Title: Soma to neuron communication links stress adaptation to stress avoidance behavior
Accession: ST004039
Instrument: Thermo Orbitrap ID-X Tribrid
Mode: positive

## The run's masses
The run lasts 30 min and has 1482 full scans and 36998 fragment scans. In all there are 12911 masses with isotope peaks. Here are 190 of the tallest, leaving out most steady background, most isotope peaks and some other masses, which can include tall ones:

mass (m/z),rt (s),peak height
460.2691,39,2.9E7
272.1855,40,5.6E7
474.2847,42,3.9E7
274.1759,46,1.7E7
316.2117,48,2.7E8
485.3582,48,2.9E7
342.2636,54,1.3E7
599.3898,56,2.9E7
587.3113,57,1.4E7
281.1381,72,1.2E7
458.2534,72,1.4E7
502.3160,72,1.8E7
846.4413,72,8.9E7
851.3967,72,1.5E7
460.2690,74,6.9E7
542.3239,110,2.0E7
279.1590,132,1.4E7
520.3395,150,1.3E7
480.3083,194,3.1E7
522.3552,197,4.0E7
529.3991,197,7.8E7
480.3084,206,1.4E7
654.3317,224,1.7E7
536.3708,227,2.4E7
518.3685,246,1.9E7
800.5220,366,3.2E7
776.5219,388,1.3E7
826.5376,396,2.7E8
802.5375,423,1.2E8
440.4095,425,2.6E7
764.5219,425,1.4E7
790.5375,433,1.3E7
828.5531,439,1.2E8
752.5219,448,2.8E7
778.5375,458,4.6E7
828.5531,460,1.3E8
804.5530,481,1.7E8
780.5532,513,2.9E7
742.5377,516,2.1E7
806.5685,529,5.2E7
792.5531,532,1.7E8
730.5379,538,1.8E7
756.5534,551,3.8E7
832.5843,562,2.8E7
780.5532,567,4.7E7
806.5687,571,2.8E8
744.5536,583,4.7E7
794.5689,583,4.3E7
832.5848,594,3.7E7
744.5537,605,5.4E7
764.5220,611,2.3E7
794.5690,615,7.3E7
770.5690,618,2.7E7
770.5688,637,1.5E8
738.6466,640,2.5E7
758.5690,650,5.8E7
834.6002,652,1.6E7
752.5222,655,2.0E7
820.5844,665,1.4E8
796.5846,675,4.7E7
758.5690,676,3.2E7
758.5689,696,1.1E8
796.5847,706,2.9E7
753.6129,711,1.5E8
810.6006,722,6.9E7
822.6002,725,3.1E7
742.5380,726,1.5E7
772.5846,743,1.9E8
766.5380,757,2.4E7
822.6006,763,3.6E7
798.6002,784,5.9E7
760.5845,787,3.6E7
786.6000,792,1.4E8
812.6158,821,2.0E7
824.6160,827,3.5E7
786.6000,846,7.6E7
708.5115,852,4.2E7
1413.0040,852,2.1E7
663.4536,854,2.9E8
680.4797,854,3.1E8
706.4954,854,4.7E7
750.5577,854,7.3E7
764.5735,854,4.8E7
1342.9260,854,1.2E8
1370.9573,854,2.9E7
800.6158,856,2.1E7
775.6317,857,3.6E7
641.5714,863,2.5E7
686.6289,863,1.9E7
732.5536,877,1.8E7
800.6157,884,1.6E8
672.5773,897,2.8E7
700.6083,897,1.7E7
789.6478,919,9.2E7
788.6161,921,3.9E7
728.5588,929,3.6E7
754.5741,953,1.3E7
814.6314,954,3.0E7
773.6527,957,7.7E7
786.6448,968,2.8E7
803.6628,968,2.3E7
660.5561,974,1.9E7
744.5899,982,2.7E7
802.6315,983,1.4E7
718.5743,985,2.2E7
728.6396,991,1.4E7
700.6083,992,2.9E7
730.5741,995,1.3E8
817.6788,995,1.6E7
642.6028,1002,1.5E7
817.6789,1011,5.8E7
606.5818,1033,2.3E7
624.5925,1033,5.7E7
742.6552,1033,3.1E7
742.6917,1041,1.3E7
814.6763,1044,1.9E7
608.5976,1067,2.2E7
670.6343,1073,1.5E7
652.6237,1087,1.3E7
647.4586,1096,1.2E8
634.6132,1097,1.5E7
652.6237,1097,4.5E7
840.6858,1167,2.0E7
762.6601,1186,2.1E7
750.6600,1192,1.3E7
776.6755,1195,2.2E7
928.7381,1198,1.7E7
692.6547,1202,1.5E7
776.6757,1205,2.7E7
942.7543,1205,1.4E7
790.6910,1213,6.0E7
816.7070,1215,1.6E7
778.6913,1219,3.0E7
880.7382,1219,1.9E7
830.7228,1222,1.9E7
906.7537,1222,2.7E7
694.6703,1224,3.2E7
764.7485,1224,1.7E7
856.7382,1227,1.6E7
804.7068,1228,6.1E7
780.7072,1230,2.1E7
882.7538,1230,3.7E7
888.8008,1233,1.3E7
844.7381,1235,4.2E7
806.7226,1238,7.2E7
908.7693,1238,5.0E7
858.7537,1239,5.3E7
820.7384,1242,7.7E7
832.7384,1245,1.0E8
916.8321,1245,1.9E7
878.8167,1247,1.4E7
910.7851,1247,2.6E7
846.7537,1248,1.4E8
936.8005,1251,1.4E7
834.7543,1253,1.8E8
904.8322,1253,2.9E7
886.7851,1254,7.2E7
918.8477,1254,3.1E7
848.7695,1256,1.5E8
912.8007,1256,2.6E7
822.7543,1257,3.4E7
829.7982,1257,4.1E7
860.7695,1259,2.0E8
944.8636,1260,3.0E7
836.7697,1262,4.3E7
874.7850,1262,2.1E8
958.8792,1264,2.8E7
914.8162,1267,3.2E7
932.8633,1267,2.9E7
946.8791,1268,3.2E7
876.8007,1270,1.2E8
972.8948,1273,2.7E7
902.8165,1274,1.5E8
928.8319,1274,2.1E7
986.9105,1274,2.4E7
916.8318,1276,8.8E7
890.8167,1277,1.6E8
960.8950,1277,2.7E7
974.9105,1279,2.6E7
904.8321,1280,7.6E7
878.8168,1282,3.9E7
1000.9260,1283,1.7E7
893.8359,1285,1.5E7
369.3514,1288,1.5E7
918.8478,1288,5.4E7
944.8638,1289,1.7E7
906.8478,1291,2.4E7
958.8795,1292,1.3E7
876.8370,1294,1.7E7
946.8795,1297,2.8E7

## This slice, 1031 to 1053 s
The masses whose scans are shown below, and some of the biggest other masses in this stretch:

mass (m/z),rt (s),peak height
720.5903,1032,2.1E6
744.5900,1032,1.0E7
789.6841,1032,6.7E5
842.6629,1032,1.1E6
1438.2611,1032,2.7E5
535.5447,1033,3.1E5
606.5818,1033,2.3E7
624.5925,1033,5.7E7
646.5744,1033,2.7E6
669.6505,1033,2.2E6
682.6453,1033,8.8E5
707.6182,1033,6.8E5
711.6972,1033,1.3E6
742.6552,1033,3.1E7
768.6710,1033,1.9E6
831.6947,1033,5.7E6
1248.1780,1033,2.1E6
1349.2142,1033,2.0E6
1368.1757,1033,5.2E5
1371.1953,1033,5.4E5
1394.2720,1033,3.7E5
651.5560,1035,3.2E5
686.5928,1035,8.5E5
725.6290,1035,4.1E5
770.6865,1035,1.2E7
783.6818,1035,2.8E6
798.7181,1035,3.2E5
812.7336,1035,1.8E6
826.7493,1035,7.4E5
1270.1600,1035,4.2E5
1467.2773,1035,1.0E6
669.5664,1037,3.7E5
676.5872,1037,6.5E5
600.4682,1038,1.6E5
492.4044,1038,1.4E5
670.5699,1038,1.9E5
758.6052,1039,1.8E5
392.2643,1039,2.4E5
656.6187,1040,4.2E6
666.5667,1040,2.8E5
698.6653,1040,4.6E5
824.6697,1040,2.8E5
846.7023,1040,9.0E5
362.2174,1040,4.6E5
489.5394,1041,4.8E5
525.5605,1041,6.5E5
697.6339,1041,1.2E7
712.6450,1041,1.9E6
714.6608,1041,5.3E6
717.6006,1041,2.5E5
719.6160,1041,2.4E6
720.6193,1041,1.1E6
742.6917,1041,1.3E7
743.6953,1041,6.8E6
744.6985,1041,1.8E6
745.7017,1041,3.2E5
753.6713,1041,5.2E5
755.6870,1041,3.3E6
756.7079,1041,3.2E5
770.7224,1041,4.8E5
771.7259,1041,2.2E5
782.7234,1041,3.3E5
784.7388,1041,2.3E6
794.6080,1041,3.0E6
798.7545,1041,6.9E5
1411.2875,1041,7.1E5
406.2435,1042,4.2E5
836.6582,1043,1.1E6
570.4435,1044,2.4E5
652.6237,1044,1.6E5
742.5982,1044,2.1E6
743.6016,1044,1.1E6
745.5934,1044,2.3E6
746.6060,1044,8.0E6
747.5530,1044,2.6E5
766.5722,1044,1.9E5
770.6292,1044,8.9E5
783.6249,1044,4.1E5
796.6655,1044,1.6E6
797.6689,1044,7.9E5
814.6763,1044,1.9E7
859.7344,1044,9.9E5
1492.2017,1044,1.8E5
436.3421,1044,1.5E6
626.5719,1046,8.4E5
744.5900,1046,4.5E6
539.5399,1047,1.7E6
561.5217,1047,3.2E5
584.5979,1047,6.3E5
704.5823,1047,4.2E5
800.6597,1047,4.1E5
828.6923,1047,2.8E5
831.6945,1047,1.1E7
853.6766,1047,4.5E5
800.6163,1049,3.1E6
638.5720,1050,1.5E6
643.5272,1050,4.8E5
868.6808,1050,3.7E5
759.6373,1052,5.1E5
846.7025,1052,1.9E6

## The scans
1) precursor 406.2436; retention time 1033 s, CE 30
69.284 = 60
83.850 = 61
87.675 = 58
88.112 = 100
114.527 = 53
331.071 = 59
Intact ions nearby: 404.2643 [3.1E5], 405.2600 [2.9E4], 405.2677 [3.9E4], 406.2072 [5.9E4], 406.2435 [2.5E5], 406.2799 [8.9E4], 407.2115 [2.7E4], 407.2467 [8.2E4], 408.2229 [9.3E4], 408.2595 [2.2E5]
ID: Tentative composition C19H36NO8+. This scan alone may not settle the call. Some main peaks are unassigned, so the spectrum may be mixed.

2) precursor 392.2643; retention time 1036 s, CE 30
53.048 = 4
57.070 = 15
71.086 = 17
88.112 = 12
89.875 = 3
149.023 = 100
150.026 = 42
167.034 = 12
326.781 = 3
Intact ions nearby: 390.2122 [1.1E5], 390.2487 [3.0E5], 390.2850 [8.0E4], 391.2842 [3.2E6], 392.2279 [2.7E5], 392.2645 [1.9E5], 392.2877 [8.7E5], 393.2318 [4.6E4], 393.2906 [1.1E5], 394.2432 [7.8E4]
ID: Tentative composition C19H38NO7+. This ion alone may not settle the call. Estimated probability 0.83. The spectrum may be mixed.
Annotated peaks: 57.070: C4H9+; 71.086: C5H11+; 88.112: C5H14N+; 149.023: C8H5O3+; 167.034: C8H7O4+

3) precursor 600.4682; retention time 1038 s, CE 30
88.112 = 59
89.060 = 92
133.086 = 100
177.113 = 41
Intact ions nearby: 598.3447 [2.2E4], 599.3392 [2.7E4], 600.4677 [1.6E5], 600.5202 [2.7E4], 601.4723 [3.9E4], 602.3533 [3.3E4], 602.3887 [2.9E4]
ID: Ion formula C30H66NO10+; adduct and structure open. Estimated probability 1.00.
Annotated peaks: 89.060: C4H9O2+; 133.086: C6H13O3+; 177.113: C8H17O4+

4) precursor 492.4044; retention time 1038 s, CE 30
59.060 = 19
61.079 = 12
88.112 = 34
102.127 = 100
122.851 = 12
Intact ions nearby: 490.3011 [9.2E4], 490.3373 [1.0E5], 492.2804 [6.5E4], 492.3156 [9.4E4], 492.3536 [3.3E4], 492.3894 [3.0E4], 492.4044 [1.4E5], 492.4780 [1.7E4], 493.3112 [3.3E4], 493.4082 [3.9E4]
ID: Tentative composition C30H54NO4+. Estimated probability 0.85. The spectrum may be mixed.
Annotated peaks: 88.112: C5H14N+; 102.127: C6H16N+

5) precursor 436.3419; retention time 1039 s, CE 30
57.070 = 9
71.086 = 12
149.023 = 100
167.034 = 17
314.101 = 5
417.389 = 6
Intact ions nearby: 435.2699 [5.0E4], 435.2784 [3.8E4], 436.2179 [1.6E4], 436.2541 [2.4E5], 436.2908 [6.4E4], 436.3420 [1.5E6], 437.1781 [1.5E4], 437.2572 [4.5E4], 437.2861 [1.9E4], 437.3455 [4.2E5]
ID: C26H46NO4+; most likely C26H42O4 as [M+NH4]+. No structure assigned. Estimated probability 0.93. Likely class: Benzene and substituted derivatives.
Structure candidates for C26H42O4 [M+NH4]+, most likely first: Dinonyl phthalate, CCCCCCCCCOC(=O)c1ccccc1C(=O)OCCCCCCCCC (11%); Octyl decyl phthalate, CCCCCCCCCCOC(=O)c1ccccc1C(=O)OCCCCCCCC (5%); 1-O-heptyl 2-O-undecyl benzene-1,2-dicarboxylate, CCCCCCCCCCCOC(=O)c1ccccc1C(=O)OCCCCCCC (4%); bis(2-ethylheptyl) benzene-1,2-dicarboxylate, CCCCCC(CC)COC(=O)c1ccccc1C(=O)OCC(CC)CCCCC (3%); none of these (77%)
Annotated peaks: 57.070: C4H9+; 71.086: C5H11+; 149.023: C8H5O3+; 167.034: C8H7O4+

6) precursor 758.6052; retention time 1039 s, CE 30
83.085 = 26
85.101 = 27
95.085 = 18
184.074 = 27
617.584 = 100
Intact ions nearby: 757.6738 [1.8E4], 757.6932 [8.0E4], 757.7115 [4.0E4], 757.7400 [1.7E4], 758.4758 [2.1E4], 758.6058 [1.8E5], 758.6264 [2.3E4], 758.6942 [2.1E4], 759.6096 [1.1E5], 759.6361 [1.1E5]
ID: Tentative composition C43H85NO7P+. Estimated probability 0.87. Likely class: Glycerophospholipids.
Annotated peaks: 83.085: C6H11+; 85.101: C6H13+; 95.085: C7H11+; 184.074: C5H15NO4P+; 617.584: C41H77O3+

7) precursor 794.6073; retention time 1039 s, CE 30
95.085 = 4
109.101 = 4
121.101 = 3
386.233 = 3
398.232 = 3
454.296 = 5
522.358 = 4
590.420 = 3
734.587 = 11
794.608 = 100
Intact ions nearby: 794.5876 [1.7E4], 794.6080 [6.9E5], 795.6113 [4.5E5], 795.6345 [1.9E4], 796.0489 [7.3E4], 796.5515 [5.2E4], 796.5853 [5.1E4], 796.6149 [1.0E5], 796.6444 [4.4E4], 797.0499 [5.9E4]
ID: Low-mass fragments fit 121.101 C9H13+, 109.101 C8H13+, 95.085 C7H11+.

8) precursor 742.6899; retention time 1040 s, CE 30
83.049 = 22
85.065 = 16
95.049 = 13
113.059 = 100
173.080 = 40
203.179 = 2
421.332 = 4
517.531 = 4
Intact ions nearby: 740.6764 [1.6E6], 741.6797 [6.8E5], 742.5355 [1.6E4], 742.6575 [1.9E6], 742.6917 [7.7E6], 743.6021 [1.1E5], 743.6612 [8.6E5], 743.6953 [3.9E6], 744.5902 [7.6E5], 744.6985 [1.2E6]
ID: Low-mass fragments fit 173.080 C8H13O4+, 113.059 C6H9O2+, 95.049 C6H7O+, 85.065 C5H9O+, 83.049 C5H7O+. Ranked ion formulas (unconfirmed): C45H92NO6+, score 0.41.

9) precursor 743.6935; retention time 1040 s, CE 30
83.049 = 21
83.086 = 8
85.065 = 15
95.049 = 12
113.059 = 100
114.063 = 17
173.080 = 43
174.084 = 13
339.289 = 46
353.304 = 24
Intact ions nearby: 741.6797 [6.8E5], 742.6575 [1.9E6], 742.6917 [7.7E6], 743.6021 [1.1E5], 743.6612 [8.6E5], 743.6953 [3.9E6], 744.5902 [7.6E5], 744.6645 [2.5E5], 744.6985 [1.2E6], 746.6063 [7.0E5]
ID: Low-mass fragments fit 173.080 C8H13O4+, 113.059 C6H9O2+, 95.049 C6H7O+, 85.065 C5H9O+, 83.086 C6H11+, 83.049 C5H7O+.

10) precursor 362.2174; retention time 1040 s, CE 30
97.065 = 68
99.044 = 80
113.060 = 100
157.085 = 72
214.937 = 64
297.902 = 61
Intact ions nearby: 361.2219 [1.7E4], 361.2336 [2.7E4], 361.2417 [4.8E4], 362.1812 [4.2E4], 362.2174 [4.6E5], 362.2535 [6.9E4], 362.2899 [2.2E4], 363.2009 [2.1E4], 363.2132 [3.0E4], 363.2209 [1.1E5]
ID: Ion formula C17H32NO7+; adduct and structure open. This scan alone may not settle the call. Estimated probability 0.92.
Structure candidates for C17H28O7 [M+NH4]+, most likely first: [6-oxo-6-(2-prop-2-enoyloxyethoxy)hexyl] 6-hydroxyhexanoate, C=CC(=O)OCCOC(=O)CCCCCOC(=O)CCCCCO (27%); none of these (73%)
Annotated peaks: 97.065: C6H9O+; 99.044: C5H7O2+; 113.060: C6H9O2+

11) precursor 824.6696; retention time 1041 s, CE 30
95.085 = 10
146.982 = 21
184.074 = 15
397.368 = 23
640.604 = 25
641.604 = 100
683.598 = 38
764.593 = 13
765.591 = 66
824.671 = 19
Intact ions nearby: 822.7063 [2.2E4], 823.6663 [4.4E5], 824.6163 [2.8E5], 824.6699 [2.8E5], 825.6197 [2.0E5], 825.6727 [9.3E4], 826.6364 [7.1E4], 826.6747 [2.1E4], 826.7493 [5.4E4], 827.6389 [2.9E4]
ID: Tentative composition C46H93N2NaO6P+. What was isolated is the M+1 isotope of that ion. The spectrum may be mixed.

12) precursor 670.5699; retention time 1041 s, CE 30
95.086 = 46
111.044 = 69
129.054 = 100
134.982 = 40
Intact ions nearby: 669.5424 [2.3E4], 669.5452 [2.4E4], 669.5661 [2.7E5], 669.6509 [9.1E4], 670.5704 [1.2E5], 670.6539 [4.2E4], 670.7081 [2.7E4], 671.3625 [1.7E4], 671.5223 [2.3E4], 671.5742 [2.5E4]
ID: C40H77O7+; most likely C40H76O7 as [M+H]+. No structure assigned. What was isolated is the M+1 isotope of that ion. Estimated probability 0.92.

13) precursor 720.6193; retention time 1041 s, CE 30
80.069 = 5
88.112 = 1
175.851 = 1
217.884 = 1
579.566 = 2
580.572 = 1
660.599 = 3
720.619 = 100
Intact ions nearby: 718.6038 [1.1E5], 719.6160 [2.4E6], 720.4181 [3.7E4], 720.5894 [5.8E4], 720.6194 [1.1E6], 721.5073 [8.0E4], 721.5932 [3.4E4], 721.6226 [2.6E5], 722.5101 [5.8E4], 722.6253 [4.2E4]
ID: Mass differences fit C2H4O2 to 660.599. Low-mass fragments fit 88.112 C5H14N+.

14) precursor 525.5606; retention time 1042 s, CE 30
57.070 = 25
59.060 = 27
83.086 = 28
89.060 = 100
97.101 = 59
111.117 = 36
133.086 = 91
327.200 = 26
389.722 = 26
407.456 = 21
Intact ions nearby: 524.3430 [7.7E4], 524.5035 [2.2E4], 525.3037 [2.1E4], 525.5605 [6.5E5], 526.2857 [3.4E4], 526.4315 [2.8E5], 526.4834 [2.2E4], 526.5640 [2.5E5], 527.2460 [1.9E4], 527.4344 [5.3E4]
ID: Low-mass fragments fit 133.086 C6H13O3+, 111.117 C8H15+, 97.101 C7H13+, 89.060 C4H9O2+, 83.086 C6H11+, 59.060 C2H7N2+, 57.070 C4H9+. Commonly read as 133.086 (polyethylene glycol unit), 89.060 (polyethylene glycol unit), though other structures fit.

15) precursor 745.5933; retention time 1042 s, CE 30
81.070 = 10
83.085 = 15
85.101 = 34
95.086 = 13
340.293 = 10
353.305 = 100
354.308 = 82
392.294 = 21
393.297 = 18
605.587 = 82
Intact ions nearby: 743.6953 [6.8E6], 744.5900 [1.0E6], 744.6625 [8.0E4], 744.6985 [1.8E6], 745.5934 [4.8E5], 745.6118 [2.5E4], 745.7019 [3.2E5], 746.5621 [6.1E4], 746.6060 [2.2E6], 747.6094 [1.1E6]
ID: Ion formula C42H83NO7P+; adduct and structure open. What was isolated is the M+1 isotope of that ion. Estimated probability 0.98.

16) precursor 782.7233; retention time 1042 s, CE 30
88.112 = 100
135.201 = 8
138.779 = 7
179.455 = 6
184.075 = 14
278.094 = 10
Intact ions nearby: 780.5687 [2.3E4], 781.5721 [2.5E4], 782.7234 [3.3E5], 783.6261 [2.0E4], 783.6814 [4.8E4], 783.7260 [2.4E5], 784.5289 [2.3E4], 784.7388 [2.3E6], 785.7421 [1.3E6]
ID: Ion formula C48H96NO6+; adduct and structure open. Estimated probability 0.92.
Annotated peaks: 88.112: C5H14N+

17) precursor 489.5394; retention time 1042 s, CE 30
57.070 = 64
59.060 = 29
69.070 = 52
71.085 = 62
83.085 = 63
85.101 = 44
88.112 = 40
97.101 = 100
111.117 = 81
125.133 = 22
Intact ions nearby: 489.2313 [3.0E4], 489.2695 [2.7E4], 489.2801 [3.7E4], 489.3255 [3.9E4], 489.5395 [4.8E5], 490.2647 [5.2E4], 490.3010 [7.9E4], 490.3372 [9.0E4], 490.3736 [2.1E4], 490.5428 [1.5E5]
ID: Low-mass fragments fit 111.117 C8H15+, 97.101 C7H13+, 88.112 C5H14N+, 85.101 C6H13+, 83.085 C6H11+, 71.085 C5H11+, 69.070 C5H9+, 59.060 C2H7N2+, 57.070 C4H9+.

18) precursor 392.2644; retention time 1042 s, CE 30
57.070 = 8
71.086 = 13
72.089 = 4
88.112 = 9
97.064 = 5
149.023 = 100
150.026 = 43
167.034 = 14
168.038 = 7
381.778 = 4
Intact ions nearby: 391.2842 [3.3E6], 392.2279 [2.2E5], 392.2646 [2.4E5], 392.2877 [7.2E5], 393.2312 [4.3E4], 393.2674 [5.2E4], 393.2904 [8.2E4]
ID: Tentative composition C19H38NO7+. This ion alone may not settle the call. Estimated probability 0.77. The spectrum may be mixed.
Annotated peaks: 57.070: C4H9+; 71.086: C5H11+; 88.112: C5H14N+; 97.064: C6H9O+; 149.023: C8H5O3+; 167.034: C8H7O4+

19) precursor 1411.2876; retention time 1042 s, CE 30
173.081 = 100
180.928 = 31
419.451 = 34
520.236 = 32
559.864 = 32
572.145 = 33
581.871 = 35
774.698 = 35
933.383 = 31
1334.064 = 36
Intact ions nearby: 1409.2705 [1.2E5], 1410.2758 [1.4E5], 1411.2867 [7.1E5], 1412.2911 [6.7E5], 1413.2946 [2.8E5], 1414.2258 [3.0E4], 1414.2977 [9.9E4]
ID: Low-mass fragments fit 173.081 C9H9N4+.

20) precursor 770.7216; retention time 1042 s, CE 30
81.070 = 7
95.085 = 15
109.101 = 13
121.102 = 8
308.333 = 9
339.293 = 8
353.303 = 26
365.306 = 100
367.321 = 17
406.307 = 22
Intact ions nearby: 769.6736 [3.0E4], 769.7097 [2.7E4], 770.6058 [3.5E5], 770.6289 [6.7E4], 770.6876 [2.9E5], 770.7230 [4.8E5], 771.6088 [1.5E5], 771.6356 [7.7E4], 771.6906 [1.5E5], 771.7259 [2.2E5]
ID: Low-mass fragments fit 109.101 C8H13+, 95.085 C7H11+. The spectrum may be mixed.

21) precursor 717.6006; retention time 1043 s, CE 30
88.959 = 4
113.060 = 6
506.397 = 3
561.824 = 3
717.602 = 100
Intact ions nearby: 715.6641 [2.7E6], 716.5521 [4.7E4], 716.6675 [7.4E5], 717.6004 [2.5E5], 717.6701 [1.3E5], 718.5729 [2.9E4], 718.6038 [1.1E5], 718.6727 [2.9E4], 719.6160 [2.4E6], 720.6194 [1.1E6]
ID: Tentative composition C43H82NaO6+. This ion alone may not settle the call.

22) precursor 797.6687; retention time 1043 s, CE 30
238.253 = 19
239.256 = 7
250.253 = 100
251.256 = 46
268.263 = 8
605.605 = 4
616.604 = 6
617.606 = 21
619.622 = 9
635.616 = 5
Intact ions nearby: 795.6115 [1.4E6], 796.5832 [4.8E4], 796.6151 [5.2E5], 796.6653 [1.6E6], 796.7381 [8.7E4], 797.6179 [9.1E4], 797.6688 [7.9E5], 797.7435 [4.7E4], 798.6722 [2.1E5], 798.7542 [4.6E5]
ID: [M+H]+ of HexCer 41:2;O2, C47H89NO8. What was isolated is the M+1 isotope of that ion. Estimated probability 0.92.

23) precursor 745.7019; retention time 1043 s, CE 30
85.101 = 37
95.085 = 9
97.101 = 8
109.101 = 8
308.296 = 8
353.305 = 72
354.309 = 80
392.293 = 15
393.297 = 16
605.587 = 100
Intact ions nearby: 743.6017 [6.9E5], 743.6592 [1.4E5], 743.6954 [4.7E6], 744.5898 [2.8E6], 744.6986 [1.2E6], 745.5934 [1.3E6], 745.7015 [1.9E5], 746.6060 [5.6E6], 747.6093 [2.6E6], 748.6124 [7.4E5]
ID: Low-mass fragments fit 109.101 C8H13+, 97.101 C7H13+, 95.085 C7H11+, 85.101 C6H13+. The spectrum may be mixed.

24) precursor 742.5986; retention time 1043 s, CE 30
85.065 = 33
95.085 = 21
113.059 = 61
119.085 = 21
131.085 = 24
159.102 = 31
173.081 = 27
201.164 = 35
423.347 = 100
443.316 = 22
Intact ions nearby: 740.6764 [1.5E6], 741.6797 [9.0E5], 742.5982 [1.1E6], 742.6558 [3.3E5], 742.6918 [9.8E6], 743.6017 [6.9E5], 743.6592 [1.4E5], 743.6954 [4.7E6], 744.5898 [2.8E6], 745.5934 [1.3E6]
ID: Tentative composition C46H80NO6+. Estimated probability 0.53. The spectrum may be mixed.
Annotated peaks: 85.065: C5H9O+; 95.085: C7H11+; 113.059: C6H9O2+; 119.085: C9H11+; 131.085: C10H11+; 159.102: C8H15O3+; 173.081: C8H13O4+; 201.164: C15H21+; 423.347: C26H47O4+; 443.316: C28H43O4+

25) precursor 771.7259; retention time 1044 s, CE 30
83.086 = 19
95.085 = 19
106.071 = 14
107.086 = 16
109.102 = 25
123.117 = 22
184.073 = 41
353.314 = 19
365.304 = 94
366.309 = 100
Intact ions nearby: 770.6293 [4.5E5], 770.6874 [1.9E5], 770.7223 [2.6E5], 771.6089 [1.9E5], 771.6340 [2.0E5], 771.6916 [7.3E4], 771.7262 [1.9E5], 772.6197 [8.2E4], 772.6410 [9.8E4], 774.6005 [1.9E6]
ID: Low-mass fragments fit 123.117 C9H15+, 95.085 C7H11+, 83.086 C6H11+. The spectrum may be mixed.

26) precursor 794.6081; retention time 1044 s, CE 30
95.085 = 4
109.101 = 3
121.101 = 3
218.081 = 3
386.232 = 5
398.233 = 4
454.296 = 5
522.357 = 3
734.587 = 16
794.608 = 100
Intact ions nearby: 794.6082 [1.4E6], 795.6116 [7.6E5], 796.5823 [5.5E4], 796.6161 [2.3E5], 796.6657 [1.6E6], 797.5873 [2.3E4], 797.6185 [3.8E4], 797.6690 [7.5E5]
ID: Mass differences fit C2H4O2 to 734.587. Low-mass fragments fit 121.101 C9H13+, 109.101 C8H13+, 95.085 C7H11+.

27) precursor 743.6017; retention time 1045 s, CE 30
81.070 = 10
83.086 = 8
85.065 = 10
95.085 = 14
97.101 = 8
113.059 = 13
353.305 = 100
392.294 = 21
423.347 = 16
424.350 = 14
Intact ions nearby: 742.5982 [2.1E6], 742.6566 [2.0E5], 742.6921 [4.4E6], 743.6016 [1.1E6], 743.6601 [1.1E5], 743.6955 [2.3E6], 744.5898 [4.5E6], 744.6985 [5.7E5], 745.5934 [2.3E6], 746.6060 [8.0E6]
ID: Tentative composition C46H80NO6+. What was isolated is the M+1 isotope of that ion. Estimated probability 0.71. The spectrum may be mixed.

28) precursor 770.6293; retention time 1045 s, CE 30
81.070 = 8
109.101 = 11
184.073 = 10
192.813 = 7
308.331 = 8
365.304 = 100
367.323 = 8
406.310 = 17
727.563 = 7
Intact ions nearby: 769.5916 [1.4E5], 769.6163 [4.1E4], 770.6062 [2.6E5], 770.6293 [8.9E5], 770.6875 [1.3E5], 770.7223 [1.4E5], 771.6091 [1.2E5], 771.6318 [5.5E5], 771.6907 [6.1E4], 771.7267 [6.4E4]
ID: Low-mass fragments fit 109.101 C8H13+, 81.070 C6H9+.

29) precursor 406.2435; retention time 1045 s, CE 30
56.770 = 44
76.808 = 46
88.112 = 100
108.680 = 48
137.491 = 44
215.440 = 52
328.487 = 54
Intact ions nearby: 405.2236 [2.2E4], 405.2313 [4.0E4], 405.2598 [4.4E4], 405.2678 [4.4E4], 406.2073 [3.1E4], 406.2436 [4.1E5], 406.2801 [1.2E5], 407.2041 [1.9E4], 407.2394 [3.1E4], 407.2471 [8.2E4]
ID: Tentative composition C19H36NO8+. This scan alone may not settle the call. Some main peaks are unassigned, so the spectrum may be mixed.

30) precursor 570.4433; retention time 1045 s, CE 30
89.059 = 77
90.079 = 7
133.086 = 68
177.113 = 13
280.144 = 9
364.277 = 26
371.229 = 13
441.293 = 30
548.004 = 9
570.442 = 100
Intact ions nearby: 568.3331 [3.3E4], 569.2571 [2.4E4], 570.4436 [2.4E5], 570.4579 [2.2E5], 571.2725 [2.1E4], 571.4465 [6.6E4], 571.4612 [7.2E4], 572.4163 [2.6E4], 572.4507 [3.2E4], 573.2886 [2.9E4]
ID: Low-mass fragments fit 133.086 C6H13O3+, 89.059 C4H9O2+. Commonly read as 133.086 (polyethylene glycol unit), 89.059 (polyethylene glycol unit), though other structures fit.

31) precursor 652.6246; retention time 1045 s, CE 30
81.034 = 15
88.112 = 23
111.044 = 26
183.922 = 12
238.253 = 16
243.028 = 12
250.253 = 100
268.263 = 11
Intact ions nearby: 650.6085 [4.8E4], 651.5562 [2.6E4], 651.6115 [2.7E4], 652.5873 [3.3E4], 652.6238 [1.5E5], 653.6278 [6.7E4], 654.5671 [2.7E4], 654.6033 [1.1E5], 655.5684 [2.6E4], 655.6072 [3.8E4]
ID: C41H82NO4+; most likely C41H81NO4 as [M+H]+. No structure assigned. Estimated probability 0.71.
Annotated peaks: 81.034: C5H5O+; 88.112: C5H14N+; 111.044: C6H7O2+; 238.253: C16H32N+; 250.253: C17H32N+; 268.263: C17H34NO+

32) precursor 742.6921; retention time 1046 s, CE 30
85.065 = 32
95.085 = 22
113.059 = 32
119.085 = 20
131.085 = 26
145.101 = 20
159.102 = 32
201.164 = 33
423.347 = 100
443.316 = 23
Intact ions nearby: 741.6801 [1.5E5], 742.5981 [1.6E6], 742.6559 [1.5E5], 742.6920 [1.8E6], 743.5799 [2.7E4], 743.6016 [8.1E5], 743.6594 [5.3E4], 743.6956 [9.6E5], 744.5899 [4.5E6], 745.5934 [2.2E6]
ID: Ranked ion formulas (unconfirmed): C45H92NO6+, score 0.70. If right, neutral C45H88O6, [M+NH4]+. Under C45H92NO6+: assigned ions: 201.164 C15H21+, 159.102 C8H15O3+, 145.101 C11H13+, 131.085 C10H11+, 119.085 C9H11+, 113.059 C6H9O2+, 95.085 C7H11+, 85.065 C5H9O+.

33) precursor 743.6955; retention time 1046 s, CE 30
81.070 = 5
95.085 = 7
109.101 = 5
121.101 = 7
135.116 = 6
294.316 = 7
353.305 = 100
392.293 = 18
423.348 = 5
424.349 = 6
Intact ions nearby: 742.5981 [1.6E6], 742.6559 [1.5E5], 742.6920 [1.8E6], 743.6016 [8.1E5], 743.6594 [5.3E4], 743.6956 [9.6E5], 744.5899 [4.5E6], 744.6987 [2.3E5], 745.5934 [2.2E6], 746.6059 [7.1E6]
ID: Low-mass fragments fit 135.116 C10H15+, 121.101 C9H13+, 109.101 C8H13+, 95.085 C7H11+, 81.070 C6H9+.

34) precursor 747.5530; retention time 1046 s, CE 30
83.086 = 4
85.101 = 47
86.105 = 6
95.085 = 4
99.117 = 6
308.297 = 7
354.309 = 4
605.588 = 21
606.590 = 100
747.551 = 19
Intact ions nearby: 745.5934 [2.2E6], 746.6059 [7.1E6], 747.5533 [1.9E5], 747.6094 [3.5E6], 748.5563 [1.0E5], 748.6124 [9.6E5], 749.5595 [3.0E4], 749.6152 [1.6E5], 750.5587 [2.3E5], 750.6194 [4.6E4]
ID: Tentative composition C46H76NaO6+. This ion alone may not settle the call. Some main peaks are unassigned, so the spectrum may be mixed. The spectrum may be mixed.

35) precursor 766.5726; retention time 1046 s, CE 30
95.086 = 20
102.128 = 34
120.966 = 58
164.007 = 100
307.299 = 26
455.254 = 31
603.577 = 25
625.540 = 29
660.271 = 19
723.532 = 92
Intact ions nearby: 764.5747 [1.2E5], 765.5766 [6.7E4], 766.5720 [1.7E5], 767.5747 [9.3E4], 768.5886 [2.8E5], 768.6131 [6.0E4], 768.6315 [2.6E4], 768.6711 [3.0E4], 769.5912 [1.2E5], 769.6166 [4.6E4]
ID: C42H82NNaO7P+; most likely C42H82NO7P as [M+Na]+. No structure assigned.

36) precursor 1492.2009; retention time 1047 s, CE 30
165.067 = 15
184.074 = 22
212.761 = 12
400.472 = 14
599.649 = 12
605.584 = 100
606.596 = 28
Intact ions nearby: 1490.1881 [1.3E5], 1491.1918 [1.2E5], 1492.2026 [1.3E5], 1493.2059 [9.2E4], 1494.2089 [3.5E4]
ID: Tentative composition C84H169N2O14P2+. This ion alone may not settle the call. Some main peaks are unassigned, so the spectrum may be mixed.

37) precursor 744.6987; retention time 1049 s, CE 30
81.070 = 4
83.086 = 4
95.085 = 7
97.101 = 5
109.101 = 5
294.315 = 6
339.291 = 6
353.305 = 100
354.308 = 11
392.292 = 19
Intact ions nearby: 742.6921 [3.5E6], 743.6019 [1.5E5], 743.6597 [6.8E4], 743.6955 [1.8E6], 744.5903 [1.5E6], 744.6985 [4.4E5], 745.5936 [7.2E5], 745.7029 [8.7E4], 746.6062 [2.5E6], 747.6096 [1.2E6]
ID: Low-mass fragments fit 97.101 C7H13+, 95.085 C7H11+. Ranked ion formulas (unconfirmed): C45H95NO4P+, score 0.16. The spectrum may be mixed.

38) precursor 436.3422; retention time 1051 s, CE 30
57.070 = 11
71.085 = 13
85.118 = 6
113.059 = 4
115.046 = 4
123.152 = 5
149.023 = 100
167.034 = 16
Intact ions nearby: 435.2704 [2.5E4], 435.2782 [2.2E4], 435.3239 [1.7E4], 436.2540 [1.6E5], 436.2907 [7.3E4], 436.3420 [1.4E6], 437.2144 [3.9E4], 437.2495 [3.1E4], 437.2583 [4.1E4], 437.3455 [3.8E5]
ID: C26H46NO4+; most likely C26H42O4 as [M+NH4]+. No structure assigned. Estimated probability 0.92.
Structure candidates for C26H42O4 [M+NH4]+, most likely first: Dinonyl phthalate, CCCCCCCCCOC(=O)c1ccccc1C(=O)OCCCCCCCCC (11%); Octyl decyl phthalate, CCCCCCCCCCOC(=O)c1ccccc1C(=O)OCCCCCCCC (5%); 1-O-heptyl 2-O-undecyl benzene-1,2-dicarboxylate, CCCCCCCCCCCOC(=O)c1ccccc1C(=O)OCCCCCCC (4%); bis(2-ethylheptyl) benzene-1,2-dicarboxylate, CCCCCC(CC)COC(=O)c1ccccc1C(=O)OCC(CC)CCCCC (3%); none of these (77%)
Annotated peaks: 57.070: C4H9+; 71.085: C5H11+; 113.059: C6H9O2+; 149.023: C8H5O3+; 167.034: C8H7O4+

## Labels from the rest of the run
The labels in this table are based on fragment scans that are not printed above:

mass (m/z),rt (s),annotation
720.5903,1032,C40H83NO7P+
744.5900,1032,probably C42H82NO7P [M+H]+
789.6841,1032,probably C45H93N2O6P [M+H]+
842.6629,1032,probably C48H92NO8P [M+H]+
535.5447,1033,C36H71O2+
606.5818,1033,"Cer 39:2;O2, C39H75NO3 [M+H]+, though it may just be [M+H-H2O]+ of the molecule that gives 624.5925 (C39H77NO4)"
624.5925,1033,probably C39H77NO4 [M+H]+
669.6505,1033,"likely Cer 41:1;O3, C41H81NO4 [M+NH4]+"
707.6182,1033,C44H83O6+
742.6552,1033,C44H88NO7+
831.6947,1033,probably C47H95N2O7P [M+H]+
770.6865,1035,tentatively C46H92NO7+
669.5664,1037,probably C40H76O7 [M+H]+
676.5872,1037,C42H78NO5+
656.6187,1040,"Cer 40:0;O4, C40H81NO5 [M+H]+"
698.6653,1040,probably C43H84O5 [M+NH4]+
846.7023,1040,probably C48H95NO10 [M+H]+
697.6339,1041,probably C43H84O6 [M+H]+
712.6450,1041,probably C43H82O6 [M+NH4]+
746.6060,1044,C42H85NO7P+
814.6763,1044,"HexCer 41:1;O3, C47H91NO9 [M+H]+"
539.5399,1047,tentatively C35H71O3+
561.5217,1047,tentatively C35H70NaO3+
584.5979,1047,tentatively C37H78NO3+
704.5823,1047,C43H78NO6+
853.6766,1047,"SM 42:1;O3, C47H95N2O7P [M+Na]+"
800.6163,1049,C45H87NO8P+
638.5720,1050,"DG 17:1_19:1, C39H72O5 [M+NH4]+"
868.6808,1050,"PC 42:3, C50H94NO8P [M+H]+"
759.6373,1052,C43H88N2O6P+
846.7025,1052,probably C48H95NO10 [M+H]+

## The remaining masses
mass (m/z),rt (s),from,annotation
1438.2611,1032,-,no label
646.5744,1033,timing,probably [M+Na]+ of the molecule that gives 624.5925 (C39H77NO4)
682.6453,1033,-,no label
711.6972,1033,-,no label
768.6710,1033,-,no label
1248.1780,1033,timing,probably [2M+H]+ of the molecule that gives 624.5925 (C39H77NO4)
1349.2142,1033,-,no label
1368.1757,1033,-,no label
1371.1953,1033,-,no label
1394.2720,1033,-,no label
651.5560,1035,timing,probably [M+H-H2O]+ of the molecule that gives 669.5664 (C40H76O7)
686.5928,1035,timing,probably [M+NH4]+ of the molecule that gives 669.5664 (C40H76O7)
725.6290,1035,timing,probably [M+H]+ of the molecule that gives 742.6552 (C44H84O7)
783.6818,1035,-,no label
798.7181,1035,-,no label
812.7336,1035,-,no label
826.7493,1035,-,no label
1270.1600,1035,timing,probably [2M+Na]+ of the molecule that gives 624.5925 (C39H77NO4)
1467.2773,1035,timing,probably [2M+NH4]+ of the molecule that gives 742.6552 (C44H84O7)
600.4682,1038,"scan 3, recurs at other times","C30H66NO10+ (perhaps background, or a peak's tail)"
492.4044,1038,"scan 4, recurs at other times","tentatively C30H54NO4+ (the spectrum may be mixed) (perhaps background, or a peak's tail)"
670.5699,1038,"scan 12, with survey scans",probably an isotope peak of 669.5664
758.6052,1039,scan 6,tentatively C43H85NO7P+
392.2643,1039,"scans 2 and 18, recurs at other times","tentatively C19H38NO7+ (the spectrum may be mixed) (perhaps background, or a peak's tail)"
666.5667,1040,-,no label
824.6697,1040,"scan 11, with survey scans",probably an isotope peak of 823.6661
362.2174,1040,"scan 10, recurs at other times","probably C17H32NO7+ (perhaps background, or a peak's tail)"
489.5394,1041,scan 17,no label
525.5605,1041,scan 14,no label
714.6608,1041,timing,probably [M+NH4]+ of the molecule that gives 697.6339 (C43H84O6)
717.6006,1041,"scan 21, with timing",probably [M+Na]+ of the molecule that gives 712.6450 (C43H82O6)
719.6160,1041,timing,probably [M+Na]+ of the molecule that gives 697.6339 (C43H84O6)
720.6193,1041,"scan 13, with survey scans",probably an isotope peak of 719.6160
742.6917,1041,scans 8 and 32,no label
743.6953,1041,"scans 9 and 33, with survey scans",probably an isotope peak of 742.6917
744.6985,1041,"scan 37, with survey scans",probably an isotope peak of 742.6917
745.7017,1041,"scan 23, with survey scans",probably an isotope peak of 742.6917
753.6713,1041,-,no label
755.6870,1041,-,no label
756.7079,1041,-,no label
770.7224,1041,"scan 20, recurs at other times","no label (perhaps background, or a peak's tail)"
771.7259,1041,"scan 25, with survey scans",probably an isotope peak of 770.7224
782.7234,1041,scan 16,C48H96NO6+
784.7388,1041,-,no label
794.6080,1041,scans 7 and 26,no label
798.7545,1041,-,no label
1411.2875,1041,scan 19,no label
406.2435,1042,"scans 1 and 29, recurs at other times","tentatively C19H36NO8+ (the spectrum may be mixed) (perhaps background, or a peak's tail)"
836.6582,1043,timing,probably [M+Na]+ of the molecule that gives 814.6763 (HexCer 41:1;O3)
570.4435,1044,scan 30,no label
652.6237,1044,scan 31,probably C41H81NO4 [M+H]+
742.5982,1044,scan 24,tentatively C46H80NO6+ (the spectrum may be mixed)
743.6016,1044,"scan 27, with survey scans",probably an isotope peak of 742.5982
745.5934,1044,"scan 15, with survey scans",probably an isotope peak of 744.5900
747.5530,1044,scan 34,tentatively C46H76NaO6+ (the spectrum may be mixed)
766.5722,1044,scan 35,probably C42H82NO7P [M+Na]+
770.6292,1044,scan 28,no label
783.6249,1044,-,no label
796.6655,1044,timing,probably [M+H-H2O]+ of the molecule that gives 814.6763 (HexCer 41:1;O3)
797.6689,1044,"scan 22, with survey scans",probably an isotope peak of 796.6655
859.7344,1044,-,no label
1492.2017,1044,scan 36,tentatively C84H169N2O14P2+ (the spectrum may be mixed)
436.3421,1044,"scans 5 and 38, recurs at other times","probably C26H42O4 [M+NH4]+ (perhaps background, or a peak's tail)"
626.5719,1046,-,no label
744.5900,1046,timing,probably [M+H]+ of the molecule that gives 766.5722 (C42H82NO7P)
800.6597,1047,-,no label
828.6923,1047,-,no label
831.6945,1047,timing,probably [M+H]+ of the molecule that gives 853.6766 (SM 42:1;O3)
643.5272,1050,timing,probably [M+Na]+ of the molecule that gives 638.5720 (DG 17:1_19:1)

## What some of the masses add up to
- At 1033 s, 4 masses probably come from one molecule, C39H77NO4: 624.5925 [M+H]+, 646.5744 [M+Na]+, 1248.1780 [2M+H]+ and 1270.1600 [2M+Na]+.
- At 1033 s, 3 masses probably come from one molecule, C44H84O7: 742.6552 [M+NH4]+, 725.6290 [M+H]+ and 1467.2773 [2M+NH4]+.
- At 1037 s, 3 masses probably come from one molecule, C40H76O7: 669.5664 [M+H]+, 686.5928 [M+NH4]+ and 651.5560 [M+H-H2O]+.
- At 1041 s, 3 masses probably come from one molecule, C43H84O6: 697.6339 [M+H]+, 719.6160 [M+Na]+ and 714.6608 [M+NH4]+.
- At 1041 s, 2 masses probably come from one molecule, C43H82O6: 712.6450 [M+NH4]+ and 717.6006 [M+Na]+.
- At 1044 s, 3 masses probably come from one molecule, HexCer 41:1;O3 (C47H91NO9): 814.6763 [M+H]+, 836.6582 [M+Na]+ and 796.6655 [M+H-H2O]+.
- At 1044 s, 2 masses probably come from one molecule, C42H82NO7P: 766.5722 [M+Na]+ and 744.5900 [M+H]+.
- At 1047 s, 2 masses probably come from one molecule, SM 42:1;O3 (C47H95N2O7P): 853.6766 [M+Na]+ and 831.6945 [M+H]+.
- At 1050 s, 2 masses probably come from one molecule, DG 17:1_19:1 (C39H72O5): 638.5720 [M+NH4]+ and 643.5272 [M+Na]+.